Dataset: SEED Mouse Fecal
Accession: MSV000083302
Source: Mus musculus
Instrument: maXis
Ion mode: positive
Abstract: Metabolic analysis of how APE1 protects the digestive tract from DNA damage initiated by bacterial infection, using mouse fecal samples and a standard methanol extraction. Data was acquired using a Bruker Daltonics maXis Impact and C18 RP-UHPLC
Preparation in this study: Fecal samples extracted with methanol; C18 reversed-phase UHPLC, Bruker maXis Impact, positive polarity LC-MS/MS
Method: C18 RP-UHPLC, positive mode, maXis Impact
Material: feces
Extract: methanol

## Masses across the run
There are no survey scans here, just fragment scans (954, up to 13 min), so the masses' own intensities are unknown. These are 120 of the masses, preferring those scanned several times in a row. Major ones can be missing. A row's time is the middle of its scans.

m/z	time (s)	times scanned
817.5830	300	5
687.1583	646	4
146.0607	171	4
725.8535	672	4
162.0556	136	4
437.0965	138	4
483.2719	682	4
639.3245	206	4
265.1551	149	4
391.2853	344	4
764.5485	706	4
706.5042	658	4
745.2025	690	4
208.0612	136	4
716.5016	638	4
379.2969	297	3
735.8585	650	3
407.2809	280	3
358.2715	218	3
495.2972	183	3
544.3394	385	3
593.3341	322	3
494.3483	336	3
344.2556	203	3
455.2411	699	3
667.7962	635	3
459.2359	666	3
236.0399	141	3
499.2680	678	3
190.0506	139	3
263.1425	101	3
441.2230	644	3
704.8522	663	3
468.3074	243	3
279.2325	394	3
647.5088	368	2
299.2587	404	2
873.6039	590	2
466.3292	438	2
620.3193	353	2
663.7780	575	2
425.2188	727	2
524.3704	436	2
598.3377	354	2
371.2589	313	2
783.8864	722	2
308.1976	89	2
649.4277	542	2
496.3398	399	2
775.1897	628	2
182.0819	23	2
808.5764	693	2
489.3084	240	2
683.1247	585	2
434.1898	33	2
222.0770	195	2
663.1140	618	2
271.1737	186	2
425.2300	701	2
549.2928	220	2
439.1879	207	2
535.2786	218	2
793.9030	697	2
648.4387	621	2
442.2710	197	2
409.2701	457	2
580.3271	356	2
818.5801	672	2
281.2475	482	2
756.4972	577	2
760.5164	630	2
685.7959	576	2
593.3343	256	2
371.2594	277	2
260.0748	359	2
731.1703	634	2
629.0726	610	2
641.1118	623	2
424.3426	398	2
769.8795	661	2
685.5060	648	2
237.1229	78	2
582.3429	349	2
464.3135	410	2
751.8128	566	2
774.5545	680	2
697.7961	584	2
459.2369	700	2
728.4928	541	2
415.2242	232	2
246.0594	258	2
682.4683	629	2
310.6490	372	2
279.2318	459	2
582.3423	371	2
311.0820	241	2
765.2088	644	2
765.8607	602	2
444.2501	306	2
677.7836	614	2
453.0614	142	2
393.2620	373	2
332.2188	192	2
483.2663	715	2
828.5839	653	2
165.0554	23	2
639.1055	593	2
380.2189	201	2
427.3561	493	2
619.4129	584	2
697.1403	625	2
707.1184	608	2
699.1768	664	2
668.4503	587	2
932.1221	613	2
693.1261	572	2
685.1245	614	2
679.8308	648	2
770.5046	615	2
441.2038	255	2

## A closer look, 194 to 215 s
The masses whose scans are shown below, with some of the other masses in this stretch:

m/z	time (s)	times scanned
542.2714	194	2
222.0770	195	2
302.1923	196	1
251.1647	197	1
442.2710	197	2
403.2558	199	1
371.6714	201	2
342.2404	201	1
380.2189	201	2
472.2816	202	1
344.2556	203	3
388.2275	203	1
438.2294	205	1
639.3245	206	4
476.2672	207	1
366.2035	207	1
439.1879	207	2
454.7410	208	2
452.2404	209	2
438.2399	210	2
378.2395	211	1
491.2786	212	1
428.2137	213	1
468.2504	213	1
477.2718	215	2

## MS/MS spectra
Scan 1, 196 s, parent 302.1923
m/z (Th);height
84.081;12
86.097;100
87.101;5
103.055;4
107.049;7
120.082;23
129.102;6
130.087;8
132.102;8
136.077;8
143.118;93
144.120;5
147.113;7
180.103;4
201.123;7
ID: Low-mass fragments fit 120.082 C8H10N+, 86.097 C5H12N+, 84.081 C5H10N+. Commonly read as 120.082 (phenylalanine immonium), 86.097 (leucine or isoleucine immonium), though other structures fit.

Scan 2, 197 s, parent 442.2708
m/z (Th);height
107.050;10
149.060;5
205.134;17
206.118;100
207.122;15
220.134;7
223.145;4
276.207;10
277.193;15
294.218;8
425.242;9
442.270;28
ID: Likely formula C25H35N3O4 ([M+H]+, ion C25H36N3O4+). Class: Phenols.
Candidates for C25H35N3O4 [M+H]+, with the chance of each:
NCCCCN(CCCNC(=O)CCc1ccc(O)cc1)C(=O)CCc1ccc(O)cc1 (in silico) (11%)
O=C(CCc1ccc(O)cc1)NCCCCNCCCNC(=O)CCc1ccc(O)cc1 (in silico) (5%)
not listed (84%)
Peak formulas, by exact mass:
107.050: C7H7O+
149.060: C9H9O2+
205.134: C12H17N2O+
206.118: C12H16NO2+
220.134: C13H18NO2+
223.145: C12H19N2O2+
276.207: C16H26N3O+
277.193: C16H25N2O2+
294.218: C16H28N3O2+
425.242: C25H33N2O4+
442.270: C25H36N3O4+ precursor

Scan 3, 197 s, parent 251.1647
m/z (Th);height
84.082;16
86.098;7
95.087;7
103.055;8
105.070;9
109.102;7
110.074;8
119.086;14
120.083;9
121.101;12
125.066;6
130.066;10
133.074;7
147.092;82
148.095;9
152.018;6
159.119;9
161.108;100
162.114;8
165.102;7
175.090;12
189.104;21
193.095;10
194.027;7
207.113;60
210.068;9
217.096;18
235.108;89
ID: Low-mass fragments fit 119.086 C9H11+, 109.102 C8H13+, 103.055 C8H7+, 95.087 C7H11+, 86.098 C5H12N+, 84.082 C5H10N+. Commonly read as 84.082 (lysine or pipecolate immonium), though other structures fit.

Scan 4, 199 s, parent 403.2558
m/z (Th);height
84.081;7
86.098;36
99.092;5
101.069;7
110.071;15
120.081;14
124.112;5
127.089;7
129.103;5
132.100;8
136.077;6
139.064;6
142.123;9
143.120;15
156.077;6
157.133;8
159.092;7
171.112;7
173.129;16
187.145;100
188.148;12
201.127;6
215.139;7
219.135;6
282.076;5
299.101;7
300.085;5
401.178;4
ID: Best ion formula, uncertain: C18H35N4O6+.
Peak formulas, by exact mass:
84.081: C5H10N+
86.098: C5H12N+
99.092: C5H11N2+
110.071: C5H8N3+
120.081: C8H10N+
124.112: C8H14N+
129.103: C6H13N2O+
136.077: C8H10NO+
142.123: C8H16NO+
143.120: C7H15N2O+
156.077: C6H10N3O2+
159.092: C10H11N2+
171.112: C8H15N2O2+
173.129: C8H17N2O2+
187.145: C9H19N2O2+
215.139: C10H19N2O3+
219.135: C9H19N2O4+

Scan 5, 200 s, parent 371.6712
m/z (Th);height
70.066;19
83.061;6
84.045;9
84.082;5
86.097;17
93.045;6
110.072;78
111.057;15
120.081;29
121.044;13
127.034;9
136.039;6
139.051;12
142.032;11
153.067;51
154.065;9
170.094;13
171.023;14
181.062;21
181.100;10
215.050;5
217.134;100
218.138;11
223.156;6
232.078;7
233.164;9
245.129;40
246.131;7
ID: Low-mass fragments fit 120.081 C8H10N+, 111.057 C5H7N2O+, 86.097 C5H12N+, 84.082 C5H10N+, 84.045 C4H6NO+, 83.061 C4H7N2+, 70.066 C4H8N+. Commonly read as 120.081 (phenylalanine immonium), 86.097 (leucine or isoleucine immonium), 70.066 (proline immonium), though other structures fit.

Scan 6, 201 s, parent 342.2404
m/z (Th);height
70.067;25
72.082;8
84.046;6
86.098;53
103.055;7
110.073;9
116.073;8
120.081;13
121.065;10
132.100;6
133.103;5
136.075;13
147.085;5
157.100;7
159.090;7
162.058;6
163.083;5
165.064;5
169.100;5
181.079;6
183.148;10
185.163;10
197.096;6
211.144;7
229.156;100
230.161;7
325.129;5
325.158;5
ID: Likely formula C17H31N3O4 ([M+H]+, ion C17H32N3O4+). A better scan would help confirm this.
Candidates for C17H31N3O4 [M+H]+, with the chance of each:
diprotin A, CCC(C)C(N)C(=O)N1CCCC1C(=O)NC(C(=O)O)C(C)CC (18%)
Leu-Pro-Ile, CCC(C)C(NC(=O)C1CCCN1C(=O)C(N)CC(C)C)C(=O)O (5%)
Ile-Pro-Leu, CCC(C)C(N)C(=O)N1CCCC1C(=O)NC(CC(C)C)C(=O)O (3%)
not listed (74%)
Peak formulas, by exact mass:
72.082: C4H10N+
84.046: C4H6NO+
86.098: C5H12N+
103.055: C8H7+
120.081: C8H10N+
121.065: C8H9O+
133.103: C10H13+
211.144: C11H19N2O2+
229.156: C11H21N2O3+

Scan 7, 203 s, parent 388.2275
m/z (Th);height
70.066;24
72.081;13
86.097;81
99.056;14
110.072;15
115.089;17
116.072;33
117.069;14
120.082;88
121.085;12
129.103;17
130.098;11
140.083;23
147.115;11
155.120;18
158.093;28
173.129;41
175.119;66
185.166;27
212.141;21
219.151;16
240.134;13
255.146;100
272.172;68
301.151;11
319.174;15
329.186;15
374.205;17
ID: Low-mass fragments fit 120.082 C8H10N+, 116.072 C5H10NO2+, 99.056 C4H7N2O+, 86.097 C5H12N+, 72.081 C4H10N+, 70.066 C4H8N+. Commonly read as 120.082 (phenylalanine immonium), 86.097 (leucine or isoleucine immonium), 70.066 (proline immonium), though other structures fit.

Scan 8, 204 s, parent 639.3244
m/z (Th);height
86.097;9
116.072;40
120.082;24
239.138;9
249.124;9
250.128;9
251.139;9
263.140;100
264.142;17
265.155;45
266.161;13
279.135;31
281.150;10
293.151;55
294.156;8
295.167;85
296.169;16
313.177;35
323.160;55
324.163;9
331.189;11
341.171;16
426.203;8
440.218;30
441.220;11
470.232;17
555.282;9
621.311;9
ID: Likely formula C30H46N4O11 ([M+H]+, ion C30H47N4O11+).
Candidates for C30H46N4O11 [M+H]+, with the chance of each:
CC(C)CC(NC(=O)C(NCC(=O)C(O)C(O)C(O)CO)C(C)O)C(=O)NC(Cc1ccccc1)C(=O)N1CCCC1C(=O)O (in silico) (11%)
CCC(C)C(NC(=O)C(NCC(=O)C(O)C(O)C(O)CO)C(C)O)C(=O)NC(Cc1ccccc1)C(=O)N1CCCC1C(=O)O (in silico) (6%)
not listed (83%)
Peak formulas, by exact mass:
86.097: C5H12N+
116.072: C5H10NO2+
120.082: C8H10N+
249.124: C13H17N2O3+
251.139: C13H19N2O3+
263.140: C14H19N2O3+
265.155: C14H21N2O3+
279.135: C14H19N2O4+
281.150: C14H21N2O4+
293.151: C15H21N2O4+
295.167: C15H23N2O4+
313.177: C15H25N2O5+
331.189: C15H27N2O6+

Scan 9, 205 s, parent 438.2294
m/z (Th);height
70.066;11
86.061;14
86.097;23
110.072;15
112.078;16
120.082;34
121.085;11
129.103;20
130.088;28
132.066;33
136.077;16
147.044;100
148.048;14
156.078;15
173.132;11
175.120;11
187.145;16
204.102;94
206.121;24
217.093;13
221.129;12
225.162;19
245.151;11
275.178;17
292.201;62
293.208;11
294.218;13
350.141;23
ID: Best ion formula, uncertain: C26H32NO5+.
Peak formulas, by exact mass:
70.066: C4H8N+
86.061: C4H8NO+
86.097: C5H12N+
112.078: C6H10NO+
120.082: C8H10N+
130.088: C6H12NO2+
132.066: C5H10NO3+
136.077: C8H10NO+
147.044: C9H7O2+
173.132: C13H17+
204.102: C12H14NO2+
350.141: C21H20NO4+

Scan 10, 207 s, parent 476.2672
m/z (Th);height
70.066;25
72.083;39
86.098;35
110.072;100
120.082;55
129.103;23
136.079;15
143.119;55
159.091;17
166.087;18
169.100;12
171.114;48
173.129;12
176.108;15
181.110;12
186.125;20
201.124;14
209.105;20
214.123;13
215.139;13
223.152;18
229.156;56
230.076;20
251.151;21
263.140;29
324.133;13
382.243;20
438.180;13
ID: Low-mass fragments fit 120.082 C8H10N+, 86.098 C5H12N+, 72.083 C4H10N+, 70.066 C4H8N+. Commonly read as 120.082 (phenylalanine immonium), 86.098 (leucine or isoleucine immonium), 70.066 (proline immonium), though other structures fit.

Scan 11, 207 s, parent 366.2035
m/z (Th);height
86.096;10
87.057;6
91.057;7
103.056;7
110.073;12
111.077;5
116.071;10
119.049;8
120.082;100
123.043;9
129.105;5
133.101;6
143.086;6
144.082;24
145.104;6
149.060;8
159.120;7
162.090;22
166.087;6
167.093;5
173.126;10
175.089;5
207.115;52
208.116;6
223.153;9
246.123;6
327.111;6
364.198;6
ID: Best ion formula, uncertain: C18H28N3O5+.
Candidates for C18H27N3O5 [M+H]+, with the chance of each:
Ser-Phe-Leu, CC(C)CC(NC(=O)C(Cc1ccccc1)NC(=O)C(N)CO)C(=O)O (16%)
Leu-Ser-Phe, CC(C)CC(N)C(=O)NC(CO)C(=O)NC(Cc1ccccc1)C(=O)O (9%)
Ser-Leu-Phe, CC(C)CC(NC(=O)C(N)CO)C(=O)NC(Cc1ccccc1)C(=O)O (5%)
Ser-Phe-Ile, CCC(C)C(NC(=O)C(Cc1ccccc1)NC(=O)C(N)CO)C(=O)O (4%)
Phe-Ser-Ile, CCC(C)C(NC(=O)C(CO)NC(=O)C(N)Cc1ccccc1)C(=O)O (3%)
not listed (63%)
Peak formulas, by exact mass:
86.096: C5H12N+
87.057: C3H7N2O+
103.056: C8H7+
110.073: C5H8N3+
116.071: C5H10NO2+
119.049: C8H7O+
120.082: C8H10N+
133.101: C10H13+
143.086: C11H11+
144.082: C10H10N+
149.060: C9H9O2+
166.087: C9H12NO2+
167.093: C6H15O5+
175.089: C10H11N2O+
207.115: C11H15N2O2+

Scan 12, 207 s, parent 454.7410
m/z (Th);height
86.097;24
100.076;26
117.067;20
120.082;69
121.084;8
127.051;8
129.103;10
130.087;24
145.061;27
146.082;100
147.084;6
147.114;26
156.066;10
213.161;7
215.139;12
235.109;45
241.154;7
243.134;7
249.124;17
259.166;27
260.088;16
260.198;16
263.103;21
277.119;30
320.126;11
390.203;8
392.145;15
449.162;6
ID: Low-mass fragments fit 146.082 C6H12NO3+, 120.082 C8H10N+, 86.097 C5H12N+. Commonly read as 120.082 (phenylalanine immonium), 86.097 (leucine or isoleucine immonium), though other structures fit.

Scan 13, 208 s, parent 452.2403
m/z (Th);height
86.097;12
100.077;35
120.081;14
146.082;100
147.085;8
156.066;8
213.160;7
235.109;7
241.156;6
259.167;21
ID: Likely formula C22H33N3O7 ([M+H]+, ion C22H34N3O7+). Class: Carboxylic acids and derivatives.
Peak formulas, by exact mass:
86.097: C5H12N+
100.077: C5H10NO+
120.081: C8H10N+
146.082: C6H12NO3+
156.066: C7H10NO3+
213.160: C11H21N2O2+
235.109: C12H15N2O3+
241.156: C12H21N2O3+
259.167: C12H23N2O4+

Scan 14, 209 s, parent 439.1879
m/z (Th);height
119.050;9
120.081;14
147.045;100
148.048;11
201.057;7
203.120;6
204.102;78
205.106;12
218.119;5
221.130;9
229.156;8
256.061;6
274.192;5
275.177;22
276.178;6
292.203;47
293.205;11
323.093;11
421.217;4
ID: Likely formula C24H26N2O6 ([M+H]+, ion C24H27N2O6+). A better scan would help confirm this.
Peak formulas, by exact mass:
119.050: C8H7O+
120.081: C8H10N+
147.045: C9H7O2+
201.057: C12H9O3+
203.120: C12H15N2O+
204.102: C12H14NO2+
218.119: C13H16NO2+
221.130: C12H17N2O2+
256.061: C14H10NO4+
275.177: C16H23N2O2+
323.093: C19H15O5+

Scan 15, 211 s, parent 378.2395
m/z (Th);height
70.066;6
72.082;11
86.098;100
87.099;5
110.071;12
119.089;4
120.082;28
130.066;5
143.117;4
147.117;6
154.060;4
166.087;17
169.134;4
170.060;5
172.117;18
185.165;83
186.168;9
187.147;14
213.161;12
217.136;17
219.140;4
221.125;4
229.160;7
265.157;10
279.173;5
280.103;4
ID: [M+H]+ of C20H31N3O4; a weak lead is Val-Leu-Phe, CC(C)CC(NC(=O)C(N)C(C)C)C(=O)NC(Cc1ccccc1)C(=O)O or something close to it.
Peak formulas, by exact mass:
70.066: C4H8N+
72.082: C4H10N+
86.098: C5H12N+
110.071: C5H8N3+
120.082: C8H10N+
130.066: C9H8N+
147.117: C11H15+
166.087: C9H12NO2+
169.134: C9H17N2O+
170.060: C11H8NO+
185.165: C10H21N2O+
187.147: C9H19N2O2+
213.161: C11H21N2O2+
217.136: C13H17N2O+
229.160: C16H21O+
265.157: C14H21N2O3+
279.173: C15H23N2O3+

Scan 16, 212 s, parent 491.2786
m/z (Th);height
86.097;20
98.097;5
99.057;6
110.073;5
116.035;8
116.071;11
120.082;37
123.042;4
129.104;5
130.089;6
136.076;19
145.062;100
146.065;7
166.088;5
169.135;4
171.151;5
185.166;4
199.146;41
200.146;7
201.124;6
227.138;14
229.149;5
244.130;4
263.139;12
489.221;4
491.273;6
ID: Low-mass fragments fit 120.082 C8H10N+, 116.071 C5H10NO2+, 116.035 C4H6NO3+, 99.057 C4H7N2O+, 98.097 C6H12N+, 86.097 C5H12N+. Commonly read as 120.082 (phenylalanine immonium), 86.097 (leucine or isoleucine immonium), though other structures fit.

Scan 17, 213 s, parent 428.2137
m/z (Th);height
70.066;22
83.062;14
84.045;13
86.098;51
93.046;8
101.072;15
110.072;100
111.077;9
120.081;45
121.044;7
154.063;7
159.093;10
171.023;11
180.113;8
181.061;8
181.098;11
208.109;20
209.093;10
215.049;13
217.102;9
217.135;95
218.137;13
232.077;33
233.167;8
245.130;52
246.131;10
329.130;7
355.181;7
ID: Low-mass fragments fit 101.072 C4H9N2O+, 86.098 C5H12N+, 84.045 C4H6NO+, 83.062 C4H7N2+, 70.066 C4H8N+. Commonly read as 86.098 (leucine or isoleucine immonium), 70.066 (proline immonium), though other structures fit.

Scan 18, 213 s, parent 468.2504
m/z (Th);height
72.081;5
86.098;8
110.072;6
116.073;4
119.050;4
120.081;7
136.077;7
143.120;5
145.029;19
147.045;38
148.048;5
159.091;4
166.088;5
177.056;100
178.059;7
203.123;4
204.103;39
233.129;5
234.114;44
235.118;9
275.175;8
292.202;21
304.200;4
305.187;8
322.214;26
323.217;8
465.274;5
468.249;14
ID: [M+H]+ of C26H33N3O5; a weak lead is COc1cc(C=CC(=O)NCCCCN(CCCN)C(=O)C=Cc2ccc(O)cc2)ccc1O or something close to it. Class: Cinnamic acids and derivatives.
Candidates for C26H33N3O5 [M+H]+, with the chance of each:
COc1cc(C=CC(=O)NCCCCN(CCCN)C(=O)C=Cc2ccc(O)cc2)ccc1O (12%)
COc1cc(C=CC(=O)NCCCCNCCCNC(=O)C=Cc2ccc(O)cc2)ccc1O (11%)
COc1cc(C=CC(=O)N(CCCCN)CCCNC(=O)C=Cc2ccc(O)cc2)ccc1O (10%)
COc1cc(C=CC(=O)NCCCNCCCCNC(=O)C=Cc2ccc(O)cc2)ccc1O (5%)
not listed (62%)
Peak formulas, by exact mass:
72.081: C4H10N+
86.098: C5H12N+
110.072: C5H8N3+
119.050: C8H7O+
120.081: C8H10N+
136.077: C8H10NO+
145.029: C9H5O2+
147.045: C9H7O2+
166.088: C9H12NO2+
177.056: C10H9O3+
204.103: C12H14NO2+
233.129: C13H17N2O2+
234.114: C13H16NO3+
275.175: C16H23N2O2+
292.202: C16H26N3O2+
305.187: C17H25N2O3+
322.214: C17H28N3O3+
468.249: C26H34N3O5+ precursor

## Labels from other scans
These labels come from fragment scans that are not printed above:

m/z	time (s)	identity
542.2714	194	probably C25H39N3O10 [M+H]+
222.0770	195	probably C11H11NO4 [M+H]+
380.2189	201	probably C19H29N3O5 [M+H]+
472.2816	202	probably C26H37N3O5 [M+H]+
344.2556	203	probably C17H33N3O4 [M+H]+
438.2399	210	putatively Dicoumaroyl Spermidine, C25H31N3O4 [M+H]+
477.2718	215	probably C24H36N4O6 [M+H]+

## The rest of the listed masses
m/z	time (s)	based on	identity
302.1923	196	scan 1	unassigned
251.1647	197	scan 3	unassigned
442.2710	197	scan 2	probably C25H35N3O4 [M+H]+
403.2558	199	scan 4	tentatively C18H35N4O6+
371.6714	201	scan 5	unassigned
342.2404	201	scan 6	probably C17H31N3O4 [M+H]+
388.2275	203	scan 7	unassigned
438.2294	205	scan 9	tentatively C26H32NO5+
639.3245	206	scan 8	probably C30H46N4O11 [M+H]+
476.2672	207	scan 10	unassigned
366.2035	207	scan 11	tentatively C18H28N3O5+
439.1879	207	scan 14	probably C24H26N2O6 [M+H]+
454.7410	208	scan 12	unassigned
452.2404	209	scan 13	probably C22H33N3O7 [M+H]+
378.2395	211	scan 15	tentatively Val-Leu-Phe or an isomer, C20H31N3O4 [M+H]+
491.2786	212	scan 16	unassigned
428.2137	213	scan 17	unassigned
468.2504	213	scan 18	tentatively COc1cc(C=CC(=O)NCCCCN(CCCN)C(=O)C=Cc2ccc(O)cc2)ccc1O or an isomer, C26H33N3O5 [M+H]+